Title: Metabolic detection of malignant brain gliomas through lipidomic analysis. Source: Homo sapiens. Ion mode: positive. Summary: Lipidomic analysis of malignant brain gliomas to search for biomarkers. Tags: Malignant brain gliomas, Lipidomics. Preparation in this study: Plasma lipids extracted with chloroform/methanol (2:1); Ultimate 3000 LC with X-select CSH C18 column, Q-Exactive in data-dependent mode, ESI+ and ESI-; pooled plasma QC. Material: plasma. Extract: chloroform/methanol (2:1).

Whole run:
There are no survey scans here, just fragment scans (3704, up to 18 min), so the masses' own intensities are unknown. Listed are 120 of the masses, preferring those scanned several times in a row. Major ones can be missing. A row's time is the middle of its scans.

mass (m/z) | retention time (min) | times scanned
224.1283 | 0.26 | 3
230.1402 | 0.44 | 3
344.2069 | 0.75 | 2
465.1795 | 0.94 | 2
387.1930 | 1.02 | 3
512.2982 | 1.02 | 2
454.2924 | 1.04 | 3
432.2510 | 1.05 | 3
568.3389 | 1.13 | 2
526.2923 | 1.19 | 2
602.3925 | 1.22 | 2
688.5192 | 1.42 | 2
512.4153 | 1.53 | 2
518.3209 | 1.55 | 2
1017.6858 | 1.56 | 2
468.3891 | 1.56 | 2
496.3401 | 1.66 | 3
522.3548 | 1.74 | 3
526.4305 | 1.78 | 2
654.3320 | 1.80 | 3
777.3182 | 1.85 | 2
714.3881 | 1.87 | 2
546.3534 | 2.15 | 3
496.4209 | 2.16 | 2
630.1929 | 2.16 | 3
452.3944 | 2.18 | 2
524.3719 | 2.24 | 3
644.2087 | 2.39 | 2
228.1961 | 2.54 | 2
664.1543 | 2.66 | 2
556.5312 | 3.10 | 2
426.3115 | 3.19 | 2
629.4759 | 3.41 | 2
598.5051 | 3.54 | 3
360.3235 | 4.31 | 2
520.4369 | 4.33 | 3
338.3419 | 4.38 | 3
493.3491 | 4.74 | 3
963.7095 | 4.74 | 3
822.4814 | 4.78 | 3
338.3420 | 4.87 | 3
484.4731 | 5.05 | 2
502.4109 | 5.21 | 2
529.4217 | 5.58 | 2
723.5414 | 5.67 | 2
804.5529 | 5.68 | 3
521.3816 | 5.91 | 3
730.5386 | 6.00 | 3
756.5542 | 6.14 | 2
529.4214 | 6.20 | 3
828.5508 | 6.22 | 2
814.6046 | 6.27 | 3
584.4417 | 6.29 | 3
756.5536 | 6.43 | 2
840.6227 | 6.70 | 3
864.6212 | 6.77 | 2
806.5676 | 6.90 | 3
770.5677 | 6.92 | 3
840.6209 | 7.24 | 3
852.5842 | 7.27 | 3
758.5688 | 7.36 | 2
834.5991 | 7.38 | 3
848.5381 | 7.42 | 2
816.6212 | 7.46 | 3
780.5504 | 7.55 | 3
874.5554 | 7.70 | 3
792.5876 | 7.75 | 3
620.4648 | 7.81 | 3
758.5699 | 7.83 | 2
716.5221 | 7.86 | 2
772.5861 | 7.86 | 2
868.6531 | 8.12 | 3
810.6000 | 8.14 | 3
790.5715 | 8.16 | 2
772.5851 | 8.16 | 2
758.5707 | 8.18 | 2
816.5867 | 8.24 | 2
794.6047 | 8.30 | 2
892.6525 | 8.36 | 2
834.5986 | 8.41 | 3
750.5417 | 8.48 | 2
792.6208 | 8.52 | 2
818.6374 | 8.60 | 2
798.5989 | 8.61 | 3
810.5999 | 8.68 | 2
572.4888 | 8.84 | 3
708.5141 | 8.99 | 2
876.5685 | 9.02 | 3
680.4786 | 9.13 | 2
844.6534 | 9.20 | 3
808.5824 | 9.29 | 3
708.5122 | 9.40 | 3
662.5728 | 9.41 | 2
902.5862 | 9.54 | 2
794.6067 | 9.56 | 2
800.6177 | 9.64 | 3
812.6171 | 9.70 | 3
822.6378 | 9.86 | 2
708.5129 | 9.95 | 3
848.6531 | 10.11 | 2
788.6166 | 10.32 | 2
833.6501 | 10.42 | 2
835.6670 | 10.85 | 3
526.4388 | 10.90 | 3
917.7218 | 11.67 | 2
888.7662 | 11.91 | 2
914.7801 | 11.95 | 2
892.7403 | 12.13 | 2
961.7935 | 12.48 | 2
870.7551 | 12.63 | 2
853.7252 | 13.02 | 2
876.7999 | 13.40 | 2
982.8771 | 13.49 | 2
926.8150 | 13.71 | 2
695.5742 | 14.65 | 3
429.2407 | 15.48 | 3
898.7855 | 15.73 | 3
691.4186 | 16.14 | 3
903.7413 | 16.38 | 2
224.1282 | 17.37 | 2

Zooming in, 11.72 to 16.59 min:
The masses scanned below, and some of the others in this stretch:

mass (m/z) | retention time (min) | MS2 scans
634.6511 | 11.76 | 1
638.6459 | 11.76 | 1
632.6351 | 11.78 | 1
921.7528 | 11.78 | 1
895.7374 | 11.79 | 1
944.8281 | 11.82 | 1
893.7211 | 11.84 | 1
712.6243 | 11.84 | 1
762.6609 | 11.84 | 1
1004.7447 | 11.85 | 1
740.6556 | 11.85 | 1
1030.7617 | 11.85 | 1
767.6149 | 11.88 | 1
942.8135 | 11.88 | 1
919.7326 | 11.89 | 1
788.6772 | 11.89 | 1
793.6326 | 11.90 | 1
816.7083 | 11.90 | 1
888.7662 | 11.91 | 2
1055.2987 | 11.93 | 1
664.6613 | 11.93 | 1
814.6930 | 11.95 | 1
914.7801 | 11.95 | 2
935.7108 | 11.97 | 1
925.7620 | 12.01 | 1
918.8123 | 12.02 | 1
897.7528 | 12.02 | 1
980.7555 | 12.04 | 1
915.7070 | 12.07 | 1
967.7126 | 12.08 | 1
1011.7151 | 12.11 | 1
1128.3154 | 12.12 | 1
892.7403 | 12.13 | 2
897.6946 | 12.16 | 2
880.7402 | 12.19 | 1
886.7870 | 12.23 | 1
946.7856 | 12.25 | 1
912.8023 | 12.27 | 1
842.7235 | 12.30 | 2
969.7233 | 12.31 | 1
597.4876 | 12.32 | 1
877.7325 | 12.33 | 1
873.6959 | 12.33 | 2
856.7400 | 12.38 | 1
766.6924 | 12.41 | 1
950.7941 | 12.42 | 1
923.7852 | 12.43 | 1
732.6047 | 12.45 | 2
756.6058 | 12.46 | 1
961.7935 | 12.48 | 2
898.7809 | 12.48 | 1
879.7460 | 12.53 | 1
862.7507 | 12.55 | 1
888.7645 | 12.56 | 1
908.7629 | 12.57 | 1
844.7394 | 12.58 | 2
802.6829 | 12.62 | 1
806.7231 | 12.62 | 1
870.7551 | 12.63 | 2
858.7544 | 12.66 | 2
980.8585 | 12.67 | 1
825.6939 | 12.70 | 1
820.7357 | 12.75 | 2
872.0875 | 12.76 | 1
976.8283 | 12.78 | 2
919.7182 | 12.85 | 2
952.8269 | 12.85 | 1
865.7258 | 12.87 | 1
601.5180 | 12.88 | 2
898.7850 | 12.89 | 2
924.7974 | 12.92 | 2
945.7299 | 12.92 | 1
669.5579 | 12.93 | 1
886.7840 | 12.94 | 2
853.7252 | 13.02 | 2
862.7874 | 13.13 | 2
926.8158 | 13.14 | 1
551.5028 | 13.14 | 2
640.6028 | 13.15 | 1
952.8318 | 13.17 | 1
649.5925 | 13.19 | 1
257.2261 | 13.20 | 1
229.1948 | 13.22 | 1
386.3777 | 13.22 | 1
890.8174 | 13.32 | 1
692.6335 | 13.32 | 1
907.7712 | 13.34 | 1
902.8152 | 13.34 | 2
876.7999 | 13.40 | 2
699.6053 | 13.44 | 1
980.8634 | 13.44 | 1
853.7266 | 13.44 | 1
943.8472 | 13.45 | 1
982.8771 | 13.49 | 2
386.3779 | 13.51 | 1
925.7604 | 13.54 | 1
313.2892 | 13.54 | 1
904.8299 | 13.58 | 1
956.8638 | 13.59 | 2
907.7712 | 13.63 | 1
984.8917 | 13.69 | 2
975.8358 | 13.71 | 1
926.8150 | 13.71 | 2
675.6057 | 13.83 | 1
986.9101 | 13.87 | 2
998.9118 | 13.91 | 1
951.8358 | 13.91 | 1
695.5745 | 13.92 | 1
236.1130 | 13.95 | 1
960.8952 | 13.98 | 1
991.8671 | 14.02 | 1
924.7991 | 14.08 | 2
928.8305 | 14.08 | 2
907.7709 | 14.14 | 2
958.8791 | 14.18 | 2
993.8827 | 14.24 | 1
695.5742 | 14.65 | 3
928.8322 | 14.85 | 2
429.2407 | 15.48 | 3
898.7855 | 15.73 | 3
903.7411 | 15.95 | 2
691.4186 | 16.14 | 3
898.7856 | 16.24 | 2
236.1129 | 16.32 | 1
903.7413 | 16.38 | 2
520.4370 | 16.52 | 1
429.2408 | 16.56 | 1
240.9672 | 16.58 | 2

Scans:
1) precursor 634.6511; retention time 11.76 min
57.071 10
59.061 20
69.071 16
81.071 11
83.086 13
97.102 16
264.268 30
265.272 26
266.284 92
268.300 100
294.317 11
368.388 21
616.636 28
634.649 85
Peaks explained: 268.300 C18H38N+, 266.284 C18H36N+, 264.268 C18H34N+. Ion C42H84NO2+, likely [M+H]+ of C42H83NO2; structure open.
Candidates for C42H83NO2 [M+H]+, with the chance of each: 15% N-[(2S,3R)-3-hydroxyoctadecan-2-yl]tetracos-15-enamide, CCCCCCCCC=CCCCCCCCCCCCCCC(=O)NC(C)C(O)CCCCCCCCCCCCCCC; 7% CCCCCCCCC=CCCCCCCCCCCCCCC(=O)NCCCCCCCCCCCCCCCCCCO (in silico); 78% none of these

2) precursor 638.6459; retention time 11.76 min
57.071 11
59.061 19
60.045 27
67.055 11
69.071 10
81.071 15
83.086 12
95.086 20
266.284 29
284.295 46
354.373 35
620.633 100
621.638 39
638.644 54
Assigned ions: 620.633 C41H82NO2+, 354.373 C23H48NO+, 284.295 C18H38NO+. Tentatively the lipid Cer 41:0;O2 (C41H83NO3, [M+H]+).

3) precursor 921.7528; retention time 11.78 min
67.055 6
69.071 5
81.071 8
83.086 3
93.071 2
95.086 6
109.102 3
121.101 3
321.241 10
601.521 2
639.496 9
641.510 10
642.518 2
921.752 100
Peaks explained: 639.496 C39H68NaO5+, 321.241 C18H34NaO3+, 95.086 C7H11+, 81.071 C6H9+. Ion formula C57H102NaO7+; adduct and structure open. Likely class: Glycerolipids.

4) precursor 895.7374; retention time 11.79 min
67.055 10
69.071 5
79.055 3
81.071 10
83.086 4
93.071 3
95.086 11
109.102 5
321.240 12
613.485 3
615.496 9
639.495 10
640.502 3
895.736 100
Best ion formula, uncertain: C55H100NaO7+.

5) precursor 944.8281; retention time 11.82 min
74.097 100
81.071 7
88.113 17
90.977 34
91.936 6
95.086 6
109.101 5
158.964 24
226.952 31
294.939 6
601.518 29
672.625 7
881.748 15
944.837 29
Fragments with one fitting formula: 109.101 C8H13+, 95.086 C7H11+, 88.113 C5H14N+, 81.071 C6H9+, 74.097 C4H12N+.

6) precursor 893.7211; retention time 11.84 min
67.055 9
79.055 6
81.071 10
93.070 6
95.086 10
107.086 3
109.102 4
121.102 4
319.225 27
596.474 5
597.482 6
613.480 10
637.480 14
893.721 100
Fragment formulas: 637.480 C39H66NaO5+, 319.225 C18H32NaO3+. Best ion formula, uncertain: C55H98NaO7+.

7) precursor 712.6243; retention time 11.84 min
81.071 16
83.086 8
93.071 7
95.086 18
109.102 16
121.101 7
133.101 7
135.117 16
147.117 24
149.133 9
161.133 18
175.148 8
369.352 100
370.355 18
Tentatively CCCCCCCCC=CCCCCCCCC(=O)OC(=O)OC1CCC2(C)C(=CCC3C2CCC2(C)C(C(C)CCCC(C)C)CCC32)C1 or a related isomer (C46H78O4, [M+NH4]+).

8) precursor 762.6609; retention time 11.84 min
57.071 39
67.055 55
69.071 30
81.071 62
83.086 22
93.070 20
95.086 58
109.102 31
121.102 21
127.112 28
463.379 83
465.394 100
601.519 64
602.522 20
Lipid: TG 44:3 (C47H84O6, [M+NH4]+). Only the total of carbons and double bonds is known.

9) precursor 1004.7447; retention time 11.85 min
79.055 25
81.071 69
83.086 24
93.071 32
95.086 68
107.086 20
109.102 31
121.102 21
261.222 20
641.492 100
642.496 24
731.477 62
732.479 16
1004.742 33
Fragments with one fitting formula: 109.102 C8H13+, 95.086 C7H11+, 93.071 C7H9+, 81.071 C6H9+, 79.055 C6H7+.

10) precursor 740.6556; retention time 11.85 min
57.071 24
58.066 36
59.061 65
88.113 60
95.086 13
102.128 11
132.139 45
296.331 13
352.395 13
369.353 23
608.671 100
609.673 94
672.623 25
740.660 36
Best ion formula, uncertain: C48H86NO4+. This scan alone may not settle the call.

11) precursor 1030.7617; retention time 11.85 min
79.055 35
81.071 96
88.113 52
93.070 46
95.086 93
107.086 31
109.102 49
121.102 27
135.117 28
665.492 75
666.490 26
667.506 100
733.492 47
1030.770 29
Fragments with one fitting formula: 109.102 C8H13+, 95.086 C7H11+, 93.070 C7H9+, 88.113 C5H14N+, 81.071 C6H9+.

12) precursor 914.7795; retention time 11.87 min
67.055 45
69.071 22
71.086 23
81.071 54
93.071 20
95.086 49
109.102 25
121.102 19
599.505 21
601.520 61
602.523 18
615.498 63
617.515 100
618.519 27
Best ion formula, uncertain: C57H104NO7+.

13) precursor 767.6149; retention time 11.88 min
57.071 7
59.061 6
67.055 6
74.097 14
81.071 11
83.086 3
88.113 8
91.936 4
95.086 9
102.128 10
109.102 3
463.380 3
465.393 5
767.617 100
Elutes with scan 8, and the two masses fit one molecule, C47H84O6, as [M+NH4]+ there and [M+Na]+ here. So this ion is probably C47H84NaO6+.

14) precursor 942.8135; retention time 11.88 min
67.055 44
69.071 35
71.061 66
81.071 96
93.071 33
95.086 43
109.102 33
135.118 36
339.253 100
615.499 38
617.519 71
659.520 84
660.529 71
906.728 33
Best ion formula, uncertain: C59H108NO7+. This scan alone may not settle the call.

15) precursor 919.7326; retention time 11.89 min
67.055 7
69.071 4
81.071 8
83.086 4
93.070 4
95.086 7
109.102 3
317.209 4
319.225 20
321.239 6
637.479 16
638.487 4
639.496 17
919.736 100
Best ion formula, uncertain: C57H100NaO7+.

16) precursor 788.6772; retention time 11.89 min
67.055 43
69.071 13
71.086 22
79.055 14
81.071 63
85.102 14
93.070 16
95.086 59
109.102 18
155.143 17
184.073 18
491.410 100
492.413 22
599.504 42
Level 3: TG 46:4 | C49H86O6 | [M+NH4]+. Sum composition; the individual chains are not resolved.

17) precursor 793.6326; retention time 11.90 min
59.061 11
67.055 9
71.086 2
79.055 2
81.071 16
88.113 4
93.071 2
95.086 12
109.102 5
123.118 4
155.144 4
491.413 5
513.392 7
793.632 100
Comes out with scan 16, and the two masses fit one molecule, C49H86O6, as [M+NH4]+ there and [M+Na]+ here. That would make the ion C49H86NaO6+.

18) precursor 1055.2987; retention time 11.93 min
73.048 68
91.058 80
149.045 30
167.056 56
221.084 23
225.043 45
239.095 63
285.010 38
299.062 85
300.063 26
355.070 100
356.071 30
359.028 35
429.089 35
Reads as siloxane background ion.

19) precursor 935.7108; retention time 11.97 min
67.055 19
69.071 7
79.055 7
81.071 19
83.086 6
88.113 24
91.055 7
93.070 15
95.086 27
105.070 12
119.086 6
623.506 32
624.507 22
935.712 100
Best ion formula, uncertain: C57H100KO7+.

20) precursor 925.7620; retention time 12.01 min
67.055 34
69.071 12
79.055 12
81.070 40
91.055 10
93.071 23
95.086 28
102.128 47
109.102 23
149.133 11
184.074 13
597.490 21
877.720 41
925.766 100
Fragments with one fitting formula: 109.102 C8H13+, 102.128 C6H16N+, 95.086 C7H11+, 81.070 C6H9+, 67.055 C5H7+.

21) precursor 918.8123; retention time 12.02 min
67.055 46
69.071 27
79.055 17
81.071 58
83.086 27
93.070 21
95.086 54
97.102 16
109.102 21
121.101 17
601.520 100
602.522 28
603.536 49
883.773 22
Best ion formula, uncertain: C57H108NO7+.

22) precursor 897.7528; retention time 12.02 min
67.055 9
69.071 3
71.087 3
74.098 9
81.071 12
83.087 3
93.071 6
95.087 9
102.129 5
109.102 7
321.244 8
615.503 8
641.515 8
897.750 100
Best ion formula, uncertain: C55H102NaO7+.

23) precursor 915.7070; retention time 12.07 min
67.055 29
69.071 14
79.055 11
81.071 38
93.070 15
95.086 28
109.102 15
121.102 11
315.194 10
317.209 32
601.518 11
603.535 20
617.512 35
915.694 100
Ion C57H96NaO7+, likely [M+Na]+ of C57H96O7; structure open.

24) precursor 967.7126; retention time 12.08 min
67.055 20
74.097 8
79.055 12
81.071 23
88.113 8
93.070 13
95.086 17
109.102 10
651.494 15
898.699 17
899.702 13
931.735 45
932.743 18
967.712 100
Fragments with one fitting formula: 95.086 C7H11+, 93.070 C7H9+, 81.071 C6H9+, 79.055 C6H7+, 67.055 C5H7+.

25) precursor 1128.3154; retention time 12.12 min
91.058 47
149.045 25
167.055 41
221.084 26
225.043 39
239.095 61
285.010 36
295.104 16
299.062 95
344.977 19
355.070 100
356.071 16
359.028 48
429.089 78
Reads as siloxane background ion.

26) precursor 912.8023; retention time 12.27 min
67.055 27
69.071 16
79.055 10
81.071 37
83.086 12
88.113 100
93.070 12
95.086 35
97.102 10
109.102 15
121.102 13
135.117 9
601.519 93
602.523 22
Best ion formula, uncertain: C58H106NO6+.

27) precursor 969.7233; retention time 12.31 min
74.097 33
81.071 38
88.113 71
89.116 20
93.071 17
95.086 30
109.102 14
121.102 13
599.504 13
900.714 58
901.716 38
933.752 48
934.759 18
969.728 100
Precursor loses HCl to 933.752. Fragments with one fitting formula: 95.086 C7H11+, 93.071 C7H9+, 88.113 C5H14N+, 81.071 C6H9+, 74.097 C4H12N+.

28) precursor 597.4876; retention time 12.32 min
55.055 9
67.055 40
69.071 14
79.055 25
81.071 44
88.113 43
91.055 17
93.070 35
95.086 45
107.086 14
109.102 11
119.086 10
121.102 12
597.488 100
Fragment formulas: 95.086 C7H11+, 93.070 C7H9+, 81.071 C6H9+, 67.055 C5H7+. Best ion formula, uncertain: C39H65O4+.

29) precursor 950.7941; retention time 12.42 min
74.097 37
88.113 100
Fragments with one fitting formula: 88.113 C5H14N+, 74.097 C4H12N+.

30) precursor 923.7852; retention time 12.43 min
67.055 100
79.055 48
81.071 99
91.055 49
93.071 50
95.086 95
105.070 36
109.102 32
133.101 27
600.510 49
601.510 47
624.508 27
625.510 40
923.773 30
Best ion formula, uncertain: C59H104NO6+. What was isolated is the M+1 isotope of that ion.

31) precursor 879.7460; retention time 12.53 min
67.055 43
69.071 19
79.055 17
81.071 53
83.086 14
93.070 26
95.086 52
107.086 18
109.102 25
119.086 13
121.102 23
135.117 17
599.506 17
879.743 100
Best ion formula, uncertain: C57H99O6+.

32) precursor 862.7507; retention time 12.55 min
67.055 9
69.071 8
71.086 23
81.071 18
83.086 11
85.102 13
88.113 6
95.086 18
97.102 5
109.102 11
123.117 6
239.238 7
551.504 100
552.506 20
Assigned ions: 551.504 C35H67O4+, 95.086 C7H11+, 81.071 C6H9+, 71.086 C5H11+. Best ion formula, uncertain: C53H100NO7+.

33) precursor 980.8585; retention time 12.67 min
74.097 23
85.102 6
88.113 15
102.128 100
Best ion formula, uncertain: C63H114NO6+. This scan alone may not settle the call.

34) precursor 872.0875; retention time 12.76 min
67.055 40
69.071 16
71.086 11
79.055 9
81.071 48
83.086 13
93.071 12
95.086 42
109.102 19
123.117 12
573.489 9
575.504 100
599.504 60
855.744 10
Fragments with one fitting formula: 109.102 C8H13+, 95.086 C7H11+, 81.071 C6H9+, 69.071 C5H9+, 67.055 C5H7+.

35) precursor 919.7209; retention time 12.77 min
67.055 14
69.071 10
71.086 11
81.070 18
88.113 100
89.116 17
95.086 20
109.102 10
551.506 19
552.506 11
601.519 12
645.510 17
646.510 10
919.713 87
Best ion formula, uncertain: C57H100KO6+. Likely class: Glycerolipids. This ion alone may not settle the call.

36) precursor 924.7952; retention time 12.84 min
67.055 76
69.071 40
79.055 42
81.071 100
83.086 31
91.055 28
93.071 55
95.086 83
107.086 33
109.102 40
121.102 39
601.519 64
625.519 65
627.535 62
Peaks explained: 625.519 C41H69O4+, 95.086 C7H11+, 81.071 C6H9+, 67.055 C5H7+. Best ion formula, uncertain: C59H106NO6+.

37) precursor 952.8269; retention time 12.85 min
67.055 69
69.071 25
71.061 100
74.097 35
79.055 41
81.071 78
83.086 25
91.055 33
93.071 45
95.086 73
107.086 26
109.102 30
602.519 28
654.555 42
Ion formula C61H110NO6+; adduct and structure open.

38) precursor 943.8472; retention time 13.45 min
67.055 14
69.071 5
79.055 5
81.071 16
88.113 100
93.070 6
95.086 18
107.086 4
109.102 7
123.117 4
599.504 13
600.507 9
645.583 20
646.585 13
Best ion formula, uncertain: C59H111N2O6+. This ion alone may not settle the call.

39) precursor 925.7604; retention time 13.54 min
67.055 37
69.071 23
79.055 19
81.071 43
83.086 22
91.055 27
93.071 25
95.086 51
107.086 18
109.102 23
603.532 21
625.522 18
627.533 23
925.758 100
Fragments with one fitting formula: 95.086 C7H11+, 93.071 C7H9+, 91.055 C7H7+, 81.071 C6H9+, 67.055 C5H7+. Often a marker: 91.055 (benzyl or tropylium); isomers are possible.

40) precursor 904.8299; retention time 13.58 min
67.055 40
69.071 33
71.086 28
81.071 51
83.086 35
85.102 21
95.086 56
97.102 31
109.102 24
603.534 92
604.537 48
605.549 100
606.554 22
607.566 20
Level 3: TG 54:2 | C57H106O6 | [M+NH4]+.

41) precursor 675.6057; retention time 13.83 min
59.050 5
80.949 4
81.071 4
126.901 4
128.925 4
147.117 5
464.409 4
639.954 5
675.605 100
Best ion formula, uncertain: C45H80NaO2+.

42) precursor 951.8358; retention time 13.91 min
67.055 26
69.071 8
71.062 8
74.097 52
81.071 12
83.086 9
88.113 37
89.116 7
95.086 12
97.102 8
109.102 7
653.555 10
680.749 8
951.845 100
Ion formula C60H112NaO6+; adduct and structure open. This ion alone may not settle the call.

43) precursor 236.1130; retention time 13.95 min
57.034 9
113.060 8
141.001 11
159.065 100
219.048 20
Likely triacetin, CC(=O)OCC(COC(C)=O)OC(C)=O or a close isomer (C9H14O6, [M+NH4]+).
Candidates for C9H14O6 [M+NH4]+, with the chance of each: 41% triacetin, CC(=O)OCC(COC(C)=O)OC(C)=O; 4% 1,1-diacetyloxypropan-2-yl acetate, CC(=O)OC(C)C(OC(C)=O)OC(C)=O; 55% none of these

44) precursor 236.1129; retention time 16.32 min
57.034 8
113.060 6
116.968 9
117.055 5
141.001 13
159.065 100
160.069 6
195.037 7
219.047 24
Likely triacetin, CC(=O)OCC(COC(C)=O)OC(C)=O or a close isomer (C9H14O6, [M+NH4]+).
Candidates for C9H14O6 [M+NH4]+, with the chance of each: 41% triacetin, CC(=O)OCC(COC(C)=O)OC(C)=O; 4% 1,1-diacetyloxypropan-2-yl acetate, CC(=O)OC(C)C(OC(C)=O)OC(C)=O; 55% none of these

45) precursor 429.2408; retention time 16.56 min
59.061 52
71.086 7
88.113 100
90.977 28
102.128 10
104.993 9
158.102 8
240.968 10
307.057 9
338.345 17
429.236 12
Fragments with one fitting formula: 102.128 C6H16N+, 88.113 C5H14N+, 71.086 C5H11+, 59.061 C2H7N2+.

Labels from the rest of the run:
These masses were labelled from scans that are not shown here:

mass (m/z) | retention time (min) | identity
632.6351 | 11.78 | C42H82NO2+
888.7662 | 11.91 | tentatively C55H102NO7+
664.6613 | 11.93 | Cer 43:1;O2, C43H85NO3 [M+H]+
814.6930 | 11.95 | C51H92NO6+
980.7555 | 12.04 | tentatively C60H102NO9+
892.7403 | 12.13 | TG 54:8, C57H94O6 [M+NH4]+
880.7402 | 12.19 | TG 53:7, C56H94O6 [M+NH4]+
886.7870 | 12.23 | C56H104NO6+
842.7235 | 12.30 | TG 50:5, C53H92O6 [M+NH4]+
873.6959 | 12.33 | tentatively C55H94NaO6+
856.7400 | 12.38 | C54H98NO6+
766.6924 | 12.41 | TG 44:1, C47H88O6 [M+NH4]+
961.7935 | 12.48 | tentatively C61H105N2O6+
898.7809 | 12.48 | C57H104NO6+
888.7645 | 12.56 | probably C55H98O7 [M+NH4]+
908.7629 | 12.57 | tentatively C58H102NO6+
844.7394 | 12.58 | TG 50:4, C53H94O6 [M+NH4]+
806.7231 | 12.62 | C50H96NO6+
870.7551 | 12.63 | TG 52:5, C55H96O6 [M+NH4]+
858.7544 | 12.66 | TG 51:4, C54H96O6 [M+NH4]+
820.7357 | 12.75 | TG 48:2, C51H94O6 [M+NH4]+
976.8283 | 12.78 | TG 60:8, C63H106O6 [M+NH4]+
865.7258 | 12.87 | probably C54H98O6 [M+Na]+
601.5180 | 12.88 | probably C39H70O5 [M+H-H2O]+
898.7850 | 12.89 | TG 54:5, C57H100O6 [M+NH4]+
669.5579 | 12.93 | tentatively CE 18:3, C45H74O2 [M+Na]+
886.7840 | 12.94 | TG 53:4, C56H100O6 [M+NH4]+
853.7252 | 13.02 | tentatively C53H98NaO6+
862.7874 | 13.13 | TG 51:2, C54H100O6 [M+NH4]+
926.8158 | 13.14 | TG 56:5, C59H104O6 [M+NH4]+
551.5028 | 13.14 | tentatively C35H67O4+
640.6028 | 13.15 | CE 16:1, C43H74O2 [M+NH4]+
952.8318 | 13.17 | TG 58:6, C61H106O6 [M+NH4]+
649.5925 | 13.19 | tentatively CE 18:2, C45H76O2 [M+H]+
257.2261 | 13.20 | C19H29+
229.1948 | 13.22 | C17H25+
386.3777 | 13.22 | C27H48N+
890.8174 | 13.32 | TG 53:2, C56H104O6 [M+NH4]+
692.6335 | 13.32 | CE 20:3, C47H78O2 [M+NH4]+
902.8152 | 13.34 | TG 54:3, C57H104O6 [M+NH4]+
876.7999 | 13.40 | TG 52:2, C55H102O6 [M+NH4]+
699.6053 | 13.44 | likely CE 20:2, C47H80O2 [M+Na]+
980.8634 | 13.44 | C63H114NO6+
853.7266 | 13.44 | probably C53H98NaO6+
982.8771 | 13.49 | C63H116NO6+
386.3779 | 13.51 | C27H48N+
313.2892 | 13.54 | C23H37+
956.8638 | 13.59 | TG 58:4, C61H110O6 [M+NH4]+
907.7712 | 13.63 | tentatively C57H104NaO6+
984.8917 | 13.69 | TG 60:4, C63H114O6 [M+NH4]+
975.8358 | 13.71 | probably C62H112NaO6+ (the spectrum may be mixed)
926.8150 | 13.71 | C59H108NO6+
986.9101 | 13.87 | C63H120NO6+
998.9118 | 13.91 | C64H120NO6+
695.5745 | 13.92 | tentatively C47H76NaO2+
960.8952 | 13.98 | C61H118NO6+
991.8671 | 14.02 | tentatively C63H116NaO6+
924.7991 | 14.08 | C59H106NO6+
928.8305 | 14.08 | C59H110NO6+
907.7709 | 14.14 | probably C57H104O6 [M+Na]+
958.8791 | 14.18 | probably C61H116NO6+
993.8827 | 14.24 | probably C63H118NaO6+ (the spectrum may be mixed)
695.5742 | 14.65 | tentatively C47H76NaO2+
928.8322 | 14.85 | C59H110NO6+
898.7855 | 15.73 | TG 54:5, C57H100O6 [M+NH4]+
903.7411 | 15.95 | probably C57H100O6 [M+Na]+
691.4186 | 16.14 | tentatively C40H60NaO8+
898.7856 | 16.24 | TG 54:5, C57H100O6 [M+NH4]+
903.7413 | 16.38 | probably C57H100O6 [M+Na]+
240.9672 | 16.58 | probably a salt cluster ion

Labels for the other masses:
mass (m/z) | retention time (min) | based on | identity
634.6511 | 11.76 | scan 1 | probably C42H83NO2 [M+H]+
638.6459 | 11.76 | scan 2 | tentatively Cer 41:0;O2, C41H83NO3 [M+H]+
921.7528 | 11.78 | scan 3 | C57H102NaO7+
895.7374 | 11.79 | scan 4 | tentatively C55H100NaO7+
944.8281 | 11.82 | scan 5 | unknown
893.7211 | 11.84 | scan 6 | tentatively C55H98NaO7+
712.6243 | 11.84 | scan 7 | tentatively CCCCCCCCC=CCCCCCCCC(=O)OC(=O)OC1CCC2(C)C(=CCC3C2CCC2(C)C(C(C)CCCC(C)C)CCC32)C1 or an isomer, C46H78O4 [M+NH4]+
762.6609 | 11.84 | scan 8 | TG 44:3, C47H84O6 [M+NH4]+
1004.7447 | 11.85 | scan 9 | unknown
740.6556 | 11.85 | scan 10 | tentatively C48H86NO4+
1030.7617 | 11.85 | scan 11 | unknown
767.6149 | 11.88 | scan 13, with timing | probably [M+Na]+ of the molecule that gives 762.6609 (TG 44:3)
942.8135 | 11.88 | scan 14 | tentatively C59H108NO7+
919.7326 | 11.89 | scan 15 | tentatively C57H100NaO7+
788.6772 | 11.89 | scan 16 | TG 46:4, C49H86O6 [M+NH4]+
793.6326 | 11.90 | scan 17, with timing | probably [M+Na]+ of the molecule that gives 788.6772 (TG 46:4)
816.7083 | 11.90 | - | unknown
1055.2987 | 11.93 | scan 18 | probably a siloxane background ion
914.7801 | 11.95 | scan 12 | tentatively C57H104NO7+
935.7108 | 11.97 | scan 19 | tentatively C57H100KO7+
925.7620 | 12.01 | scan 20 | unknown
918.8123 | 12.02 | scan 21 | tentatively C57H108NO7+
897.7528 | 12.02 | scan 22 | tentatively C55H102NaO7+
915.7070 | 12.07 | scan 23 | probably C57H96O7 [M+Na]+
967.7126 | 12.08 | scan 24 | unknown
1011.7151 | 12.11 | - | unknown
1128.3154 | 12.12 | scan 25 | probably a siloxane background ion
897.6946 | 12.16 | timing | probably [M+Na]+ of the molecule that gives 892.7403 (TG 54:8)
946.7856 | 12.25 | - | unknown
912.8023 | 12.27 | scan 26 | tentatively C58H106NO6+
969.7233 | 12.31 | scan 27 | unknown
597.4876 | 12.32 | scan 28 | tentatively C39H65O4+
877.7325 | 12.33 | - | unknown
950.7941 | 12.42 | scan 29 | unknown
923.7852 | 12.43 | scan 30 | perhaps an isotope peak of C59H104NO6+
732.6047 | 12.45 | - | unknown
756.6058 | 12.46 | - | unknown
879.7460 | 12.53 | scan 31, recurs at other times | tentatively C57H99O6+ (perhaps background, or a peak's tail)
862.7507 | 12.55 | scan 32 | tentatively C53H100NO7+
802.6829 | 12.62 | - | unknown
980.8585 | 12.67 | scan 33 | tentatively C63H114NO6+
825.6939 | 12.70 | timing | probably [M+Na]+ of the molecule that gives 820.7357 (TG 48:2)
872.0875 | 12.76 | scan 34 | unknown
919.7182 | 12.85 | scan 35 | tentatively C57H100KO6+
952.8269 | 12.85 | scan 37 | C61H110NO6+
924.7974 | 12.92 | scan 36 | tentatively C59H106NO6+
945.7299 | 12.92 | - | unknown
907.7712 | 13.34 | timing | probably [M+Na]+ of the molecule that gives 902.8152 (TG 54:3)
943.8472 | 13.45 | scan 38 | tentatively C59H111N2O6+
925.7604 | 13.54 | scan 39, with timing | probably [M+K]+ of the molecule that gives 904.8299 (TG 54:2)
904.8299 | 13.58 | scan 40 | TG 54:2, C57H106O6 [M+NH4]+
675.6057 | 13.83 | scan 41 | tentatively C45H80NaO2+
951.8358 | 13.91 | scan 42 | probably C60H112NaO6+
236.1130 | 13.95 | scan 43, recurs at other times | likely triacetin or an isomer, C9H14O6 [M+NH4]+ (perhaps background, or a peak's tail)
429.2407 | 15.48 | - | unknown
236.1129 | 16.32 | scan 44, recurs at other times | likely triacetin or an isomer, C9H14O6 [M+NH4]+ (perhaps background, or a peak's tail)
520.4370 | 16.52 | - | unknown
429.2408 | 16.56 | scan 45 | unknown

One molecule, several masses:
- At 11.84 min, 2 masses probably come from one molecule, TG 44:3 (C47H84O6): 762.6609 [M+NH4]+ and 767.6149 [M+Na]+.
- At 11.89 min, 2 masses probably come from one molecule, TG 46:4 (C49H86O6): 788.6772 [M+NH4]+ and 793.6326 [M+Na]+.
- At 12.13 min, 2 masses probably come from one molecule, TG 54:8 (C57H94O6): 892.7403 [M+NH4]+ and 897.6946 [M+Na]+.
- At 12.75 min, 2 masses probably come from one molecule, TG 48:2 (C51H94O6): 820.7357 [M+NH4]+ and 825.6939 [M+Na]+.
- At 13.34 min, 2 masses probably come from one molecule, TG 54:3 (C57H104O6): 902.8152 [M+NH4]+ and 907.7712 [M+Na]+.
- At 13.58 min, 2 masses probably come from one molecule, TG 54:2 (C57H106O6): 904.8299 [M+NH4]+ and 925.7604 [M+K]+.